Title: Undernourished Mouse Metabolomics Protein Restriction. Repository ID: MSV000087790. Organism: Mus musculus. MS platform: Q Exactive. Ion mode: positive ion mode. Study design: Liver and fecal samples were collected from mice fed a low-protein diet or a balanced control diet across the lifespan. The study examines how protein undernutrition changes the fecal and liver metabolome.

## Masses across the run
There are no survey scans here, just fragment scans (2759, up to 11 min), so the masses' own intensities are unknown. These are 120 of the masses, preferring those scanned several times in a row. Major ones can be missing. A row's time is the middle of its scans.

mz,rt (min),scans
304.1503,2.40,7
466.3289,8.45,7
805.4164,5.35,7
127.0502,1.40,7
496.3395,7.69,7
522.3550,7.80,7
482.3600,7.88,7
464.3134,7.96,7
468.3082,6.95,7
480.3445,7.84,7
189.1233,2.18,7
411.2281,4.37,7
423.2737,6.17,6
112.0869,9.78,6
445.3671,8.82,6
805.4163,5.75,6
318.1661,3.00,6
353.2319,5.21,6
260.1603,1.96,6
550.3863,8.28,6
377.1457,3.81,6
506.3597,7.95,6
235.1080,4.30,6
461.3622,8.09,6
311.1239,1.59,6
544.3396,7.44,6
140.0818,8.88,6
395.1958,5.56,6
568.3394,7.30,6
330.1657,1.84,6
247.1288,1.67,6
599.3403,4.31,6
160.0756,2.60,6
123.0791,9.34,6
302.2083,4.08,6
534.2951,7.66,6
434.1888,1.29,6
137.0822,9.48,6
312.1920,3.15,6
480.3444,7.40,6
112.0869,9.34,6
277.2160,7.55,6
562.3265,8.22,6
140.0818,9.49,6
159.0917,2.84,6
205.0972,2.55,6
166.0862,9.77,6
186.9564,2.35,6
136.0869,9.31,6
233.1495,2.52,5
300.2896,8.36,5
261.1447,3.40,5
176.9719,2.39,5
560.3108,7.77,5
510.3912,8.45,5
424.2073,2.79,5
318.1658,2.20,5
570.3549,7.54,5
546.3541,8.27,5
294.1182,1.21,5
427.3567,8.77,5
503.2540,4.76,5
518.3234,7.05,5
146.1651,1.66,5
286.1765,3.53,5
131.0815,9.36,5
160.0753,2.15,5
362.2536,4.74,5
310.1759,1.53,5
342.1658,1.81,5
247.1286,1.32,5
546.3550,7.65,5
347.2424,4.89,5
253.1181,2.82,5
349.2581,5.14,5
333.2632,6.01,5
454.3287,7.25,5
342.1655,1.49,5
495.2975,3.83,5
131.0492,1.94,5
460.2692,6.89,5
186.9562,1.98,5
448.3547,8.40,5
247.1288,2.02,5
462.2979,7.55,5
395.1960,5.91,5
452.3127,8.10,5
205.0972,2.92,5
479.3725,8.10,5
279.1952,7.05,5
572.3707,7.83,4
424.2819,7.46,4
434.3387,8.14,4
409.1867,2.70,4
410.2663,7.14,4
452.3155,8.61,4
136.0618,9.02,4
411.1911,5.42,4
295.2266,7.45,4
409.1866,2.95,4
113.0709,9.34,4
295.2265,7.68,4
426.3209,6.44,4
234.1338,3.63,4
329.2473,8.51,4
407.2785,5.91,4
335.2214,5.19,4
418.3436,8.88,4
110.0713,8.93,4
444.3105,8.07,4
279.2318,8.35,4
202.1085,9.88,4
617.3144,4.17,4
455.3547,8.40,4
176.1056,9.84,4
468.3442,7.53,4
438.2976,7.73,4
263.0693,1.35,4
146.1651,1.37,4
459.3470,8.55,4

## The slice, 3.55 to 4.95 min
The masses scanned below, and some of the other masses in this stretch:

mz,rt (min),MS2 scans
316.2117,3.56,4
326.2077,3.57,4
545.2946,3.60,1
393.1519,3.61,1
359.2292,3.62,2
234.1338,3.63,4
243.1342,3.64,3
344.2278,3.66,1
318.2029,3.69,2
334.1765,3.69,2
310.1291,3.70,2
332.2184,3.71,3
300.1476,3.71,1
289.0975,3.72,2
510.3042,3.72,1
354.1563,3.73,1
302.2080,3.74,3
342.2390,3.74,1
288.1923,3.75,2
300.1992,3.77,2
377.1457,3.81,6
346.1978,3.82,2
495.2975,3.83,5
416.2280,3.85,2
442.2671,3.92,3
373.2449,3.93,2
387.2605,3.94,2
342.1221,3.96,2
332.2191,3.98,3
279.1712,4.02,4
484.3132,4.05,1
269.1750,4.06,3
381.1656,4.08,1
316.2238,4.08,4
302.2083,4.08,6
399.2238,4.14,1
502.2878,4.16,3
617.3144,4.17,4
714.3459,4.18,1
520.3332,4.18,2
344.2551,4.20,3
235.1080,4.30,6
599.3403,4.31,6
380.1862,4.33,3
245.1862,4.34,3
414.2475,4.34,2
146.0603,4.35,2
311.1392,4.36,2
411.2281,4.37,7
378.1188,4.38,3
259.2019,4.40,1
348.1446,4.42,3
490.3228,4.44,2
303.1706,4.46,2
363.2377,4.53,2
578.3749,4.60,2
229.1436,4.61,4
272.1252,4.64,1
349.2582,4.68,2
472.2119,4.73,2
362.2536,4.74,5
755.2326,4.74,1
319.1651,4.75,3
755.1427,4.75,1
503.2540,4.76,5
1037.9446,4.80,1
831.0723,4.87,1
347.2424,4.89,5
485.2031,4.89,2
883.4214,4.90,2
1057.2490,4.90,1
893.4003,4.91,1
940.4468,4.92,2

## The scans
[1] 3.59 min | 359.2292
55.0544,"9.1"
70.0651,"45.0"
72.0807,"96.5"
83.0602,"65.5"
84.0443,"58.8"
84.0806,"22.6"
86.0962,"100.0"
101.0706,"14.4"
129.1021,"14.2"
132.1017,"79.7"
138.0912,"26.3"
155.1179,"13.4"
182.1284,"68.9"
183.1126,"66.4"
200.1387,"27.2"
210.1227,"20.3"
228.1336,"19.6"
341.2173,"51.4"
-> Tentatively Gln-Val-Leu, CC(C)CC(NC(=O)C(NC(=O)C(N)CCC(N)=O)C(C)C)C(=O)O or a related isomer (C16H30N4O5, [M+H]+). Estimated probability 0.52.
Assigned peaks: m/z 55.0544 C4H7+; m/z 70.0651 C4H8N+; m/z 72.0807 C4H10N+; m/z 83.0602 C4H7N2+; m/z 84.0443 C4H6NO+; m/z 84.0806 C5H10N+; m/z 86.0962 C5H12N+; m/z 101.0706 C4H9N2O+; m/z 129.1021 C6H13N2O+; m/z 132.1017 C6H14NO2+; m/z 138.0912 C8H12NO+; m/z 155.1179 C8H15N2O+; m/z 182.1284 C9H16N3O+ (C7H15NO4 lost); m/z 183.1126 C9H15N2O2+ (C7H16N2O3 lost); m/z 200.1387 C9H18N3O2+ (C7H13NO3 lost); m/z 210.1227 C10H16N3O2+ (C6H15NO3 lost); m/z 228.1336 C10H18N3O3+ (C6H13NO2 lost); m/z 341.2173 C16H29N4O4+ (H2O lost)
Chance of each structure for C16H30N4O5 [M+H]+: Gln-Val-Leu, CC(C)CC(NC(=O)C(NC(=O)C(N)CCC(N)=O)C(C)C)C(=O)O 0.26; Gln-Val-Ile, CCC(C)C(NC(=O)C(NC(=O)C(N)CCC(N)=O)C(C)C)C(=O)O 0.07; none of these 0.67

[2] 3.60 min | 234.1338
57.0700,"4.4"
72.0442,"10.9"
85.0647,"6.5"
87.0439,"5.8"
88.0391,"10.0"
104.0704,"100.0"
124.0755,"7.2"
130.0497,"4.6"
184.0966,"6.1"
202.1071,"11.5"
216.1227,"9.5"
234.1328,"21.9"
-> Tentatively Methyl pantothenate, COC(=O)CCNC(=O)C(O)C(C)(C)CO (C10H19NO5, [M+H]+). Estimated probability 0.65. Class: Carboxylic acids and derivatives.
Assigned peaks: m/z 57.0700 C4H9+ (C6H11NO5 lost); m/z 72.0442 C3H6NO+ (C7H14O4 lost); m/z 85.0647 C5H9O+ (C5H11NO4 lost); m/z 87.0439 C4H7O2+ (C6H13NO3 lost); m/z 88.0391 C3H6NO2+ (C7H14O3 lost); m/z 104.0704 C4H10NO2+ (C6H10O3 lost); m/z 124.0755 C7H10NO+; m/z 130.0497 C5H8NO3+ (C5H12O2 lost); m/z 184.0966 C9H14NO3+; m/z 202.1071 C9H16NO4+ (CH4O lost); m/z 216.1227 C10H18NO4+ (H2O lost); m/z 234.1328 precursor
Chance of each structure for C10H19NO5 [M+H]+: Methyl pantothenate, COC(=O)CCNC(=O)C(O)C(C)(C)CO 0.65; none of these 0.35

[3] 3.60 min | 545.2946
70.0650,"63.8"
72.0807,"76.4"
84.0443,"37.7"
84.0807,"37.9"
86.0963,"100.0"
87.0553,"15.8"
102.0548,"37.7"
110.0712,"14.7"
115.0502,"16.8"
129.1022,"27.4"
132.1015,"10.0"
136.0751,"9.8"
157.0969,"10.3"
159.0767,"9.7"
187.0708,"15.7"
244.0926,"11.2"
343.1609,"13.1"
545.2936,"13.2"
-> Tentative composition C23H41N6O9+. A better scan would help confirm this. Estimated probability 0.64.
Assigned peaks: m/z 70.0650 C4H8N+; m/z 72.0807 C4H10N+; m/z 84.0443 C4H6NO+; m/z 84.0807 C5H10N+; m/z 86.0963 C5H12N+; m/z 87.0553 C3H7N2O+; m/z 102.0548 C4H8NO2+; m/z 110.0712 C5H8N3+; m/z 115.0502 C4H7N2O2+; m/z 129.1022 C6H13N2O+; m/z 132.1015 C6H14NO2+; m/z 136.0751 C8H10NO+; m/z 157.0969 C7H13N2O2+; m/z 159.0767 C6H11N2O3+; m/z 187.0708 C7H11N2O4+; m/z 244.0926 C9H14N3O5+; m/z 343.1609 C14H23N4O6+; m/z 545.2936 precursor

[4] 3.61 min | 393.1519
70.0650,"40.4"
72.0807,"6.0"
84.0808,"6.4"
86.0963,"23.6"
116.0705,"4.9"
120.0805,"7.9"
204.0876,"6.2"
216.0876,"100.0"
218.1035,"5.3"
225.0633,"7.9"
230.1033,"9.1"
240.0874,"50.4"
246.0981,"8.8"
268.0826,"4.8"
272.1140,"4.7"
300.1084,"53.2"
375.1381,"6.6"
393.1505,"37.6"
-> Tentatively COC(=O)NC(C(=O)OC)C(O)Cc1c(C)nc2n(C)c3nc[nH]c3c(=O)n12 (C16H20N6O6, [M+H]+). Estimated probability 0.66. Class: Carboxylic acids and derivatives.
Assigned peaks: m/z 70.0650 C4H8N+; m/z 72.0807 C4H10N+; m/z 84.0808 C5H10N+; m/z 86.0963 C5H12N+; m/z 116.0705 C5H10NO2+; m/z 120.0805 C8H10N+; m/z 204.0876 C9H10N5O+ (C7H11NO5 lost); m/z 216.0876 C10H10N5O+ (C6H11NO5 lost); m/z 218.1035 C10H12N5O+ (C6H9NO5 lost); m/z 230.1033 C11H12N5O+ (C5H9NO5 lost); m/z 240.0874 C12H10N5O+ (C4H11NO5 lost); m/z 246.0981 C11H12N5O2+ (C5H9NO4 lost); m/z 268.0826 C13H10N5O2+; m/z 272.1140 C13H14N5O2+ (C3H7NO4 lost); m/z 300.1084 C14H14N5O3+ (C2H7NO3 lost); m/z 393.1505 precursor
Chance of each structure for C16H20N6O6 [M+H]+: COC(=O)NC(C(=O)OC)C(O)Cc1c(C)nc2n(C)c3nc[nH]c3c(=O)n12 0.66; none of these 0.34

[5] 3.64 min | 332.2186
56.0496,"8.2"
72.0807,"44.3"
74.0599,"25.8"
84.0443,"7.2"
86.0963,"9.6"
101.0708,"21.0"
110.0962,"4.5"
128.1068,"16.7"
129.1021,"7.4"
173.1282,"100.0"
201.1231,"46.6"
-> Ion C15H30N3O5+, likely [M+H]+ of C15H29N3O5; structure open. Estimated probability 0.96.
Assigned peaks: m/z 56.0496 C3H6N+; m/z 72.0807 C4H10N+; m/z 74.0599 C3H8NO+; m/z 84.0443 C4H6NO+; m/z 86.0963 C5H12N+; m/z 101.0708 C4H9N2O+; m/z 110.0962 C7H12N+; m/z 128.1068 C7H14NO+; m/z 129.1021 C6H13N2O+; m/z 173.1282 C8H17N2O2+ (C7H13NO3 lost); m/z 201.1231 C9H17N2O3+ (C6H13NO2 lost)
Chance of each structure for C15H29N3O5 [M+H]+: Thr-Val-Leu, CC(C)CC(NC(=O)C(NC(=O)C(N)C(C)O)C(C)C)C(=O)O 0.20; Thr-Val-Ile, CCC(C)C(NC(=O)C(NC(=O)C(N)C(C)O)C(C)C)C(=O)O 0.14; none of these 0.66

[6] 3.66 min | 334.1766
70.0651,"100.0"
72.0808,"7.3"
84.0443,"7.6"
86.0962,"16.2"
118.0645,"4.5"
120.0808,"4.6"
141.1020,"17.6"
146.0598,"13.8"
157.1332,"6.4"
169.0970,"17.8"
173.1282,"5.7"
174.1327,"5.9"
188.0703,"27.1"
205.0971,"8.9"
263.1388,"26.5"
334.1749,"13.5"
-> Likely Ala-Pro-Phe, CC(N)C(=O)N1CCCC1C(=O)NC(Cc1ccccc1)C(=O)O or a close isomer (C17H23N3O4, [M+H]+). Estimated probability 0.73.
Assigned peaks: m/z 70.0651 C4H8N+; m/z 72.0808 C4H10N+; m/z 84.0443 C4H6NO+; m/z 86.0962 C5H12N+; m/z 118.0645 C8H8N+; m/z 120.0808 C8H10N+; m/z 141.1020 C7H13N2O+ (C10H11NO3 lost); m/z 146.0598 C9H8NO+ (C8H16N2O3 lost); m/z 157.1332 C8H17N2O+ (C9H7NO3 lost); m/z 169.0970 C8H13N2O2+ (C9H11NO2 lost); m/z 173.1282 C8H17N2O2+ (C9H7NO2 lost); m/z 188.0703 C11H10NO2+ (C6H14N2O2 lost); m/z 205.0971 C11H13N2O2+ (C6H11NO2 lost); m/z 263.1388 C14H19N2O3+ (C3H5NO lost); m/z 334.1749 precursor

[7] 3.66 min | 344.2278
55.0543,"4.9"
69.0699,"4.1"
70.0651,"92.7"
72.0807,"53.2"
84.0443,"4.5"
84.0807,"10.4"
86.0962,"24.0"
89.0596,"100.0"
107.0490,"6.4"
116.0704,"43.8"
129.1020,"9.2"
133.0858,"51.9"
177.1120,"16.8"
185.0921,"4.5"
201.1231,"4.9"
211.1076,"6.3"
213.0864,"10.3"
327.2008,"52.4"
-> The ion is C14H34NO8+. Estimated probability 0.97. Class: Organooxygen compounds. A better scan would help confirm this.
Assigned peaks: m/z 55.0543 C4H7+; m/z 69.0699 C5H9+; m/z 89.0596 C4H9O2+; m/z 107.0490 C7H7O+; m/z 133.0858 C6H13O3+; m/z 177.1120 C8H17O4+; m/z 327.2008 C14H31O8+ (NH3 lost)

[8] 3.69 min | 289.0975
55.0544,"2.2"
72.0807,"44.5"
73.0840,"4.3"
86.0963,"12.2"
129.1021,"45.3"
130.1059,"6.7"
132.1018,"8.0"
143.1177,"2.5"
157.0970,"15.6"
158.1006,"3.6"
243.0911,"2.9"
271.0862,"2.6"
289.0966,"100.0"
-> Tentative composition C18H13N2O2+.

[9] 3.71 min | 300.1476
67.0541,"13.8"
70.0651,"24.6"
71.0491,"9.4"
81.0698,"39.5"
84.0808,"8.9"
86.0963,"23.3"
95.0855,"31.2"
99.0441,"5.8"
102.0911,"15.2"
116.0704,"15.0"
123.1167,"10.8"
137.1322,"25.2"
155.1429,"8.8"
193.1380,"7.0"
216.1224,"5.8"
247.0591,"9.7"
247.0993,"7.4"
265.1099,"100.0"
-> Tentative composition C11H26NO6S+. A better scan would help confirm this. Estimated probability 0.70.
Assigned peaks: m/z 67.0541 C5H7+; m/z 71.0491 C4H7O+; m/z 81.0698 C6H9+; m/z 95.0855 C7H11+; m/z 99.0441 C5H7O2+; m/z 123.1167 C9H15+; m/z 137.1322 C10H17+; m/z 155.1429 C10H19O+; m/z 216.1224 C10H18NO4+; m/z 247.0993 C11H19O4S+ (2 H2O + NH3 lost); m/z 265.1099 C11H21O5S+ (H2O + NH3 lost)

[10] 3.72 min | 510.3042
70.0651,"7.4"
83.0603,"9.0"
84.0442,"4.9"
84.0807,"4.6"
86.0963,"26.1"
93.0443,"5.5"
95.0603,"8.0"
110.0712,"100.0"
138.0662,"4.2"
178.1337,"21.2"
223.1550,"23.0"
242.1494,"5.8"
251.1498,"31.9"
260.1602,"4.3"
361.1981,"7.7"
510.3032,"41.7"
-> Ion C23H40N7O6+, likely [M+H]+ of C23H39N7O6; structure open. Estimated probability 0.75.
Assigned peaks: m/z 70.0651 C4H8N+; m/z 83.0603 C4H7N2+; m/z 84.0442 C4H6NO+; m/z 84.0807 C5H10N+; m/z 86.0963 C5H12N+; m/z 93.0443 C5H5N2+; m/z 95.0603 C5H7N2+; m/z 110.0712 C5H8N3+; m/z 138.0662 C6H8N3O+; m/z 178.1337 C10H16N3+; m/z 223.1550 C11H19N4O+; m/z 242.1494 C11H20N3O3+; m/z 251.1498 C12H19N4O2+; m/z 260.1602 C11H22N3O4+; m/z 361.1981 C17H25N6O3+ (C6H15NO3 lost); m/z 510.3032 precursor

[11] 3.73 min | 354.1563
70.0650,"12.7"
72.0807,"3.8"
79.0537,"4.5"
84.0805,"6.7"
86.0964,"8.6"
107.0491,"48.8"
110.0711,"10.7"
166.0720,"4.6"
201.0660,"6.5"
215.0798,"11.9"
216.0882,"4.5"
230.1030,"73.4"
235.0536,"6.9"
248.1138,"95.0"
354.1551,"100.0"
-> By mass alone: 110.0711 C5H8N3+, 107.0491 C7H7O+, 86.0964 C5H12N+, 84.0805 C5H10N+, 70.0650 C4H8N+. Formula candidates: C18H20N5O3+, score 0.33. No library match.

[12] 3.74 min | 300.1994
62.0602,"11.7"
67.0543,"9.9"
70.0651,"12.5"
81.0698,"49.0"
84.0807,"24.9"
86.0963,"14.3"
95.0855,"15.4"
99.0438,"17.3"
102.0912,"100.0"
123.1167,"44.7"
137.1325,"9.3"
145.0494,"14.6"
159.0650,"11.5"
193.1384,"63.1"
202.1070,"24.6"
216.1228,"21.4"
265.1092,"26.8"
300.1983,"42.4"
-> By mass alone: 137.1325 C10H17+, 123.1167 C9H15+, 102.0912 C5H12NO+, 99.0438 C5H7O2+, 95.0855 C7H11+, 86.0963 C5H12N+, 84.0807 C5H10N+, 81.0698 C6H9+, 70.0651 C4H8N+, 67.0543 C5H7+, 62.0602 C2H8NO+. Commonly read as 84.0807 (lysine or pipecolate immonium), though other structures fit. Formula: undetermined. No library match.

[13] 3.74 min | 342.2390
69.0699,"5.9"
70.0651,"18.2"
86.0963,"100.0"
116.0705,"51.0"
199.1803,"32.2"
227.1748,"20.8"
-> Tentatively Ile-Ile-Pro, CCC(C)C(N)C(=O)NC(C(=O)N1CCCC1C(=O)O)C(C)CC or a related isomer (C17H31N3O4, [M+H]+). Estimated probability 0.53. Class: Carboxylic acids and derivatives.
Assigned peaks: m/z 69.0699 C5H9+; m/z 70.0651 C4H8N+; m/z 86.0963 C5H12N+; m/z 116.0705 C5H10NO2+; m/z 199.1803 C11H23N2O+ (C6H9NO3 lost); m/z 227.1748 C12H23N2O2+ (C5H9NO2 lost)
Chance of each structure for C17H31N3O4 [M+H]+: Ile-Ile-Pro, CCC(C)C(N)C(=O)NC(C(=O)N1CCCC1C(=O)O)C(C)CC 0.25; Ile-Leu-Pro, CCC(C)C(N)C(=O)NC(CC(C)C)C(=O)N1CCCC1C(=O)O 0.08; Leu-Ile-Pro, CCC(C)C(NC(=O)C(N)CC(C)C)C(=O)N1CCCC1C(=O)O 0.05; Leu-Leu-Pro, CC(C)CC(N)C(=O)NC(CC(C)C)C(=O)N1CCCC1C(=O)O 0.05; none of these 0.57

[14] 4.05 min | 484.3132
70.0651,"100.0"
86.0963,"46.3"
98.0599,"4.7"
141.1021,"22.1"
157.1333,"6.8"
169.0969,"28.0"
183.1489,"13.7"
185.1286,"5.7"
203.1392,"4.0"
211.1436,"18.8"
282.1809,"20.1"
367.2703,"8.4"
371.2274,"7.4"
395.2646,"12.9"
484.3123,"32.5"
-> Ion C23H42N5O6+, likely [M+H]+ of C23H41N5O6; structure open. Estimated probability 0.99. Class: Polypeptides.
Assigned peaks: m/z 70.0651 C4H8N+; m/z 86.0963 C5H12N+; m/z 98.0599 C5H8NO+; m/z 141.1021 C7H13N2O+; m/z 157.1333 C8H17N2O+; m/z 169.0969 C8H13N2O2+; m/z 183.1489 C10H19N2O+; m/z 185.1286 C9H17N2O2+; m/z 203.1392 C9H19N2O3+; m/z 211.1436 C11H19N2O2+; m/z 282.1809 C14H24N3O3+; m/z 367.2703 C19H35N4O3+ (C4H7NO3 lost); m/z 371.2274 C17H31N4O5+ (C6H11NO lost); m/z 395.2646 C20H35N4O4+ (C3H7NO2 lost); m/z 484.3123 precursor
Chance of each structure for C23H41N5O6 [M+H]+: CCC(C)C(N)C(=O)N1CCCC1C(=O)NC(C)C(=O)NC(C(=O)NC(C)C(=O)O)C(C)CC (in silico) 0.09; CCC(C)C(NC(=O)C(C)NC(=O)C1CCCN1C(=O)C(N)CC(C)C)C(=O)NC(C)C(=O)O (in silico) 0.03; none of these 0.88

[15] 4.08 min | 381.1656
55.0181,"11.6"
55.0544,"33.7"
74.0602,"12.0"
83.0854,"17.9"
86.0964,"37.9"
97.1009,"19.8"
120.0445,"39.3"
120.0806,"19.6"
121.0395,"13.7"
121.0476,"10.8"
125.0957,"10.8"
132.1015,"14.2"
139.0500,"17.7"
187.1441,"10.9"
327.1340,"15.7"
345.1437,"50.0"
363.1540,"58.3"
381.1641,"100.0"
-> Tentative composition C18H25N2O7+. Estimated probability 0.80.
Assigned peaks: m/z 55.0181 C3H3O+; m/z 55.0544 C4H7+; m/z 74.0602 C3H8NO+; m/z 83.0854 C6H11+; m/z 86.0964 C5H12N+; m/z 97.1009 C7H13+; m/z 120.0445 C7H6NO+; m/z 120.0806 C8H10N+; m/z 121.0395 C6H5N2O+; m/z 125.0957 C8H13O+; m/z 132.1015 C6H14NO2+; m/z 139.0500 C6H7N2O2+; m/z 187.1441 C9H19N2O2+ (C9H6O5 lost); m/z 327.1340 C18H19N2O4+ (3 H2O lost); m/z 345.1437 C18H21N2O5+ (2 H2O lost); m/z 363.1540 C18H23N2O6+ (H2O lost); m/z 381.1641 precursor

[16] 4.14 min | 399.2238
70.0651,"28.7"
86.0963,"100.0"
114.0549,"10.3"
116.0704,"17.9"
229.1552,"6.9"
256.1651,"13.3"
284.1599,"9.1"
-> Ion C18H31N4O6+, likely [M+H]+ of C18H30N4O6; structure open. Estimated probability 0.99. Class: Polypeptides.
Assigned peaks: m/z 70.0651 C4H8N+; m/z 86.0963 C5H12N+; m/z 114.0549 C5H8NO2+; m/z 116.0704 C5H10NO2+; m/z 229.1552 C11H21N2O3+ (C7H10N2O3 lost); m/z 256.1651 C12H22N3O3+ (C6H9NO3 lost); m/z 284.1599 C13H22N3O4+ (C5H9NO2 lost)

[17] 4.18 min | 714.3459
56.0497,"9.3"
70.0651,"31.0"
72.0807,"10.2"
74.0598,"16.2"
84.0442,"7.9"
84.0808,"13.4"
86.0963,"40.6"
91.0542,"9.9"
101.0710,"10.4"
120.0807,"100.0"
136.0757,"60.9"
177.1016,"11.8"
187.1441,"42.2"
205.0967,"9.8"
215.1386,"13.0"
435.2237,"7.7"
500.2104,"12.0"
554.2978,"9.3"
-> Ion C34H48N7O10+, likely [M+H]+ of C34H47N7O10; structure open. Estimated probability 0.98.
Assigned peaks: m/z 56.0497 C3H6N+; m/z 70.0651 C4H8N+; m/z 72.0807 C4H10N+; m/z 74.0598 C3H8NO+; m/z 84.0442 C4H6NO+; m/z 84.0808 C5H10N+; m/z 86.0963 C5H12N+; m/z 91.0542 C7H7+; m/z 101.0710 C4H9N2O+; m/z 120.0807 C8H10N+; m/z 136.0757 C8H10NO+; m/z 177.1016 C10H13N2O+; m/z 187.1441 C9H19N2O2+; m/z 205.0967 C11H13N2O2+; m/z 215.1386 C10H19N2O3+; m/z 435.2237 C21H31N4O6+; m/z 500.2104 C19H30N7O9+; m/z 554.2978 C29H40N5O6+ (C5H8N2O4 lost)
Chance of each structure for C34H47N7O10 [M+H]+: CC(C)CC(NC(=O)C(N)C(C)O)C(=O)NC(Cc1ccc(O)cc1)C(=O)NCC(=O)NC(Cc1ccccc1)C(=O)NC(CC(N)=O)C(=O)O (in silico) 0.17; none of these 0.83

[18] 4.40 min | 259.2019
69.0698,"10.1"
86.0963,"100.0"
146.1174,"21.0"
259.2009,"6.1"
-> Ion C13H27N2O3+, likely [M+H]+ of C13H26N2O3; structure open. Estimated probability 0.99. Class: Carboxylic acids and derivatives.
Assigned peaks: m/z 69.0698 C5H9+ (C8H18N2O3 lost); m/z 86.0963 C5H12N+ (C8H15NO3 lost); m/z 146.1174 C7H16NO2+ (C6H11NO lost); m/z 259.2009 precursor

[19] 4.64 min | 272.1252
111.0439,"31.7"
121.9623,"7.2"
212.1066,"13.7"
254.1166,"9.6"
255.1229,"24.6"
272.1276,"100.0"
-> By mass alone: 111.0439 C6H7O2+. Formula candidates: C14H19NNaO3+, score 0.11. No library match.

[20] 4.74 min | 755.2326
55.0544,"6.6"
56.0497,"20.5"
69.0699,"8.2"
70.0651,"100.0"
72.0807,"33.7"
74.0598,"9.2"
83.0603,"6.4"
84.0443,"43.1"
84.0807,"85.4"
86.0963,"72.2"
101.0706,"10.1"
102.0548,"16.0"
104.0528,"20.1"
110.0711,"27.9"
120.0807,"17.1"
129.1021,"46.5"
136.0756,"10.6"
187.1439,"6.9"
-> Precursor ion composition C25H47N4O18S2+; no structure assigned.
Assigned peaks: m/z 55.0544 C4H7+; m/z 56.0497 C3H6N+; m/z 69.0699 C5H9+; m/z 70.0651 C4H8N+; m/z 72.0807 C4H10N+; m/z 74.0598 C3H8NO+; m/z 83.0603 C4H7N2+; m/z 84.0443 C4H6NO+; m/z 84.0807 C5H10N+; m/z 86.0963 C5H12N+; m/z 101.0706 C4H9N2O+; m/z 102.0548 C4H8NO2+; m/z 104.0528 C4H10NS+; m/z 110.0711 C5H8N3+; m/z 120.0807 C8H10N+; m/z 129.1021 C6H13N2O+; m/z 136.0756 C8H10NO+; m/z 187.1439 C9H19N2O2+

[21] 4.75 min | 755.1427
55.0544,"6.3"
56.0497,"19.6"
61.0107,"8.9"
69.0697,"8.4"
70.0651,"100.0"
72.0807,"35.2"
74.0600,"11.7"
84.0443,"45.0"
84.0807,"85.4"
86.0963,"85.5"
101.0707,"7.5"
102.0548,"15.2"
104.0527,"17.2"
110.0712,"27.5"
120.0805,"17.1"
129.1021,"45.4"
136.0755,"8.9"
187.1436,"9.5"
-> Best formula C22H34N4O23S as [M+H]+; not identified further.
Assigned peaks: m/z 55.0544 C4H7+; m/z 56.0497 C3H6N+; m/z 61.0107 C2H5S+; m/z 69.0697 C5H9+; m/z 70.0651 C4H8N+; m/z 72.0807 C4H10N+; m/z 74.0600 C3H8NO+; m/z 84.0443 C4H6NO+; m/z 84.0807 C5H10N+; m/z 86.0963 C5H12N+; m/z 101.0707 C4H9N2O+; m/z 102.0548 C4H8NO2+; m/z 104.0527 C4H10NS+; m/z 110.0712 C5H8N3+; m/z 120.0805 C8H10N+; m/z 129.1021 C6H13N2O+; m/z 136.0755 C8H10NO+; m/z 187.1436 C9H19N2O2+

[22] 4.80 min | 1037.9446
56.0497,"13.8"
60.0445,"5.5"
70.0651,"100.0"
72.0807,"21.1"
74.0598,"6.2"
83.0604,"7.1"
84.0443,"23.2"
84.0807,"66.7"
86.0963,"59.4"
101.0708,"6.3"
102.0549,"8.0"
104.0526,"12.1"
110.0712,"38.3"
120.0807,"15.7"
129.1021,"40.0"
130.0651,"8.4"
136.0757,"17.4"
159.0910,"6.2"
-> By mass alone: 159.0910 C10H11N2+, 136.0757 C8H10NO+, 130.0651 C9H8N+, 129.1021 C6H13N2O+, 120.0807 C8H10N+, 110.0712 C5H8N3+, 102.0549 C4H8NO2+, 101.0708 C4H9N2O+, 86.0963 C5H12N+, 84.0807 C5H10N+, 84.0443 C4H6NO+, 83.0604 C4H7N2+, 74.0598 C3H8NO+, 72.0807 C4H10N+, 70.0651 C4H8N+, 60.0445 C2H6NO+, 56.0497 C3H6N+. Commonly read as 136.0757 (tyrosine immonium), 120.0807 (phenylalanine immonium), 110.0712 (histidine immonium), though other structures fit. Formula: undetermined. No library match.

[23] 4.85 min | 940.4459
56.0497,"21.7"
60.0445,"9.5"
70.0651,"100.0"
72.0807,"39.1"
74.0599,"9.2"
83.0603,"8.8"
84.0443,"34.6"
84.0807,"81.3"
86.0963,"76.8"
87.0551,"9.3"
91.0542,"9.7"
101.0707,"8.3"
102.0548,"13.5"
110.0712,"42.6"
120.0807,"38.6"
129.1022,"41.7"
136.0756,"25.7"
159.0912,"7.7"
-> By mass alone: 159.0912 C10H11N2+, 136.0756 C8H10NO+, 129.1022 C6H13N2O+, 120.0807 C8H10N+, 110.0712 C5H8N3+, 102.0548 C4H8NO2+, 101.0707 C4H9N2O+, 91.0542 C7H7+, 87.0551 C3H7N2O+, 86.0963 C5H12N+, 84.0807 C5H10N+, 84.0443 C4H6NO+, 83.0603 C4H7N2+, 74.0599 C3H8NO+, 72.0807 C4H10N+, 70.0651 C4H8N+, 60.0445 C2H6NO+, 56.0497 C3H6N+. Commonly read as 136.0756 (tyrosine immonium), 120.0807 (phenylalanine immonium), 110.0712 (histidine immonium), though other structures fit. Formula: undetermined. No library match.

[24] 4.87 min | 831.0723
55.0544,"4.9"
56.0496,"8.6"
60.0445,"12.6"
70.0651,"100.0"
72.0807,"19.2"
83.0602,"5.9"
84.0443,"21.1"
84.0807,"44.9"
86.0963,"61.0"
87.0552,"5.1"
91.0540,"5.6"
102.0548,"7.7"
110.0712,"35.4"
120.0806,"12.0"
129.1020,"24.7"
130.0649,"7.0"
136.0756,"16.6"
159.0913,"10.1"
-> By mass alone: 159.0913 C10H11N2+, 136.0756 C8H10NO+, 130.0649 C9H8N+, 129.1020 C6H13N2O+, 120.0806 C8H10N+, 110.0712 C5H8N3+, 102.0548 C4H8NO2+, 91.0540 C7H7+, 87.0552 C3H7N2O+, 86.0963 C5H12N+, 84.0807 C5H10N+, 84.0443 C4H6NO+, 83.0602 C4H7N2+, 72.0807 C4H10N+, 70.0651 C4H8N+, 60.0445 C2H6NO+, 56.0496 C3H6N+. Commonly read as 136.0756 (tyrosine immonium), 110.0712 (histidine immonium), 86.0963 (leucine or isoleucine immonium), though other structures fit. Formula: undetermined. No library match.

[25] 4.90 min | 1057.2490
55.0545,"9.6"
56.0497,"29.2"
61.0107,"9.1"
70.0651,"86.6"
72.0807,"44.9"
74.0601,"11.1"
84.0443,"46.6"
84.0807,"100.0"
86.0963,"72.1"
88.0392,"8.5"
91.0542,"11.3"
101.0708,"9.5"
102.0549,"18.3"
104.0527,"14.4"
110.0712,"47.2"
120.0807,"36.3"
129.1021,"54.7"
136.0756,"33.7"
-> By mass alone: 136.0756 C8H10NO+, 129.1021 C6H13N2O+, 120.0807 C8H10N+, 110.0712 C5H8N3+, 102.0549 C4H8NO2+, 101.0708 C4H9N2O+, 91.0542 C7H7+, 88.0392 C3H6NO2+, 86.0963 C5H12N+, 84.0807 C5H10N+, 84.0443 C4H6NO+, 74.0601 C3H8NO+, 72.0807 C4H10N+, 70.0651 C4H8N+, 56.0497 C3H6N+, 55.0545 C4H7+. Commonly read as 136.0756 (tyrosine immonium), 120.0807 (phenylalanine immonium), 110.0712 (histidine immonium), though other structures fit. Formula: undetermined. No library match.

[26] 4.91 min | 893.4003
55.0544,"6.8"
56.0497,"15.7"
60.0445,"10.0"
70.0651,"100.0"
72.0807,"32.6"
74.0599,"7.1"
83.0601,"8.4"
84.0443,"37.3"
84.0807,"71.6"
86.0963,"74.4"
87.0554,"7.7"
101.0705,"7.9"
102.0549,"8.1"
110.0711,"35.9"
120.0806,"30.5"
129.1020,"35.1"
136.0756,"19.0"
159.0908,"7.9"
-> By mass alone: 136.0756 C8H10NO+, 129.1020 C6H13N2O+, 120.0806 C8H10N+, 110.0711 C5H8N3+, 102.0549 C4H8NO2+, 101.0705 C4H9N2O+, 87.0554 C3H7N2O+, 86.0963 C5H12N+, 84.0807 C5H10N+, 84.0443 C4H6NO+, 83.0601 C4H7N2+, 74.0599 C3H8NO+, 72.0807 C4H10N+, 70.0651 C4H8N+, 60.0445 C2H6NO+, 56.0497 C3H6N+, 55.0544 C4H7+. Commonly read as 136.0756 (tyrosine immonium), 120.0806 (phenylalanine immonium), 110.0711 (histidine immonium), though other structures fit. Formula: undetermined. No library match.

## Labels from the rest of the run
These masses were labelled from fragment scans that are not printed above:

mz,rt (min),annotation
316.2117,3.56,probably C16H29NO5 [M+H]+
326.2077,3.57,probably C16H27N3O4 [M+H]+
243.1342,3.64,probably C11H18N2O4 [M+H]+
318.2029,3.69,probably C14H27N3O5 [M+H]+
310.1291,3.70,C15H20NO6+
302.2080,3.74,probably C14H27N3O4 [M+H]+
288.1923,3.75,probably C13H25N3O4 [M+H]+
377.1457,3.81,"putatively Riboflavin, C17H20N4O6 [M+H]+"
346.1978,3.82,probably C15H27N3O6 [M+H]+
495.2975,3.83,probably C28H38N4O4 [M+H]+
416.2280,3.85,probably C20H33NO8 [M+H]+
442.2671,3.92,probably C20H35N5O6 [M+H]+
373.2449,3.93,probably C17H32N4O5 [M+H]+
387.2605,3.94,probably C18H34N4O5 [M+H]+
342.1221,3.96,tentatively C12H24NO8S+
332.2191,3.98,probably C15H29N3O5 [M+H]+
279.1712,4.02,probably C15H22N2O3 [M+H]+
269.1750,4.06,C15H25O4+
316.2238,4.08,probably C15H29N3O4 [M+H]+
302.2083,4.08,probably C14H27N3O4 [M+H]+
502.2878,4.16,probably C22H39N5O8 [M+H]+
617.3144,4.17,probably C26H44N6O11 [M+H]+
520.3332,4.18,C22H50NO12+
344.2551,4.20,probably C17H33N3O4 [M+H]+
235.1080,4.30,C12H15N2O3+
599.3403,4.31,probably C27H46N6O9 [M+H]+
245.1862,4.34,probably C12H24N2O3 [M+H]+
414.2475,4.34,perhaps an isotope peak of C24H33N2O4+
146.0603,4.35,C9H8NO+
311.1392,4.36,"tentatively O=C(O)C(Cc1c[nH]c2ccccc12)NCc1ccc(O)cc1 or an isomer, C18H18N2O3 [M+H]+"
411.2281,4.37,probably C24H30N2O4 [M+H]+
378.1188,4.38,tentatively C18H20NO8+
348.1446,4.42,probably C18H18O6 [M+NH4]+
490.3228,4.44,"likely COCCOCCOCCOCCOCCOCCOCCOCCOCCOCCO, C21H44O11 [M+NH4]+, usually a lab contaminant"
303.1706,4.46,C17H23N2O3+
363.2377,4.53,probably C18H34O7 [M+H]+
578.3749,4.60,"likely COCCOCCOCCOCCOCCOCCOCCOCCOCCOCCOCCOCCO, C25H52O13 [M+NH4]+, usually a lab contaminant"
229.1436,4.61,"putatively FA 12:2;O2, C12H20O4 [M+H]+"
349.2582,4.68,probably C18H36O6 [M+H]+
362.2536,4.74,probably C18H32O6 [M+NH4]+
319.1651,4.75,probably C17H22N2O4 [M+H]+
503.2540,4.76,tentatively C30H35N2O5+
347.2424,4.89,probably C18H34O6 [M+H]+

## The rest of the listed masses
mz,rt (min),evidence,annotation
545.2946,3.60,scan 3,tentatively C23H41N6O9+
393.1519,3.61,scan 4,"tentatively COC(=O)NC(C(=O)OC)C(O)Cc1c(C)nc2n(C)c3nc[nH]c3c(=O)n12, C16H20N6O6 [M+H]+"
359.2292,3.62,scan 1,"tentatively Gln-Val-Leu or an isomer, C16H30N4O5 [M+H]+"
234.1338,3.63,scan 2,"tentatively Methyl pantothenate, C10H19NO5 [M+H]+"
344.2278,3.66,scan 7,probably C14H34NO8+
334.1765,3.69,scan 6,"likely Ala-Pro-Phe or an isomer, C17H23N3O4 [M+H]+"
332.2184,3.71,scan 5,probably C15H29N3O5 [M+H]+
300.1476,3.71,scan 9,tentatively C11H26NO6S+
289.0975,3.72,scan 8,tentatively C18H13N2O2+
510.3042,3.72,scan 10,probably C23H39N7O6 [M+H]+
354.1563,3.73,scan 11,not assigned
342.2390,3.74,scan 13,"tentatively Ile-Ile-Pro or an isomer, C17H31N3O4 [M+H]+"
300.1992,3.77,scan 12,not assigned
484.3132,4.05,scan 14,probably C23H41N5O6 [M+H]+
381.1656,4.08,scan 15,tentatively C18H25N2O7+
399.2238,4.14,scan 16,probably C18H30N4O6 [M+H]+
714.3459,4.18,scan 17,probably C34H47N7O10 [M+H]+
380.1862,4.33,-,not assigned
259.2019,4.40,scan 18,probably C13H26N2O3 [M+H]+
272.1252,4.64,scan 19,not assigned
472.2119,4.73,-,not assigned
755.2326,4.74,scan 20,C25H47N4O18S2+
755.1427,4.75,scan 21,probably C22H34N4O23S [M+H]+
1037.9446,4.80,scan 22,not assigned
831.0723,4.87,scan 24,not assigned
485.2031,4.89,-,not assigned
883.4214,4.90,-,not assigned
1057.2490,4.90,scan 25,not assigned
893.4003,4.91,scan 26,not assigned
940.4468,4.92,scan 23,not assigned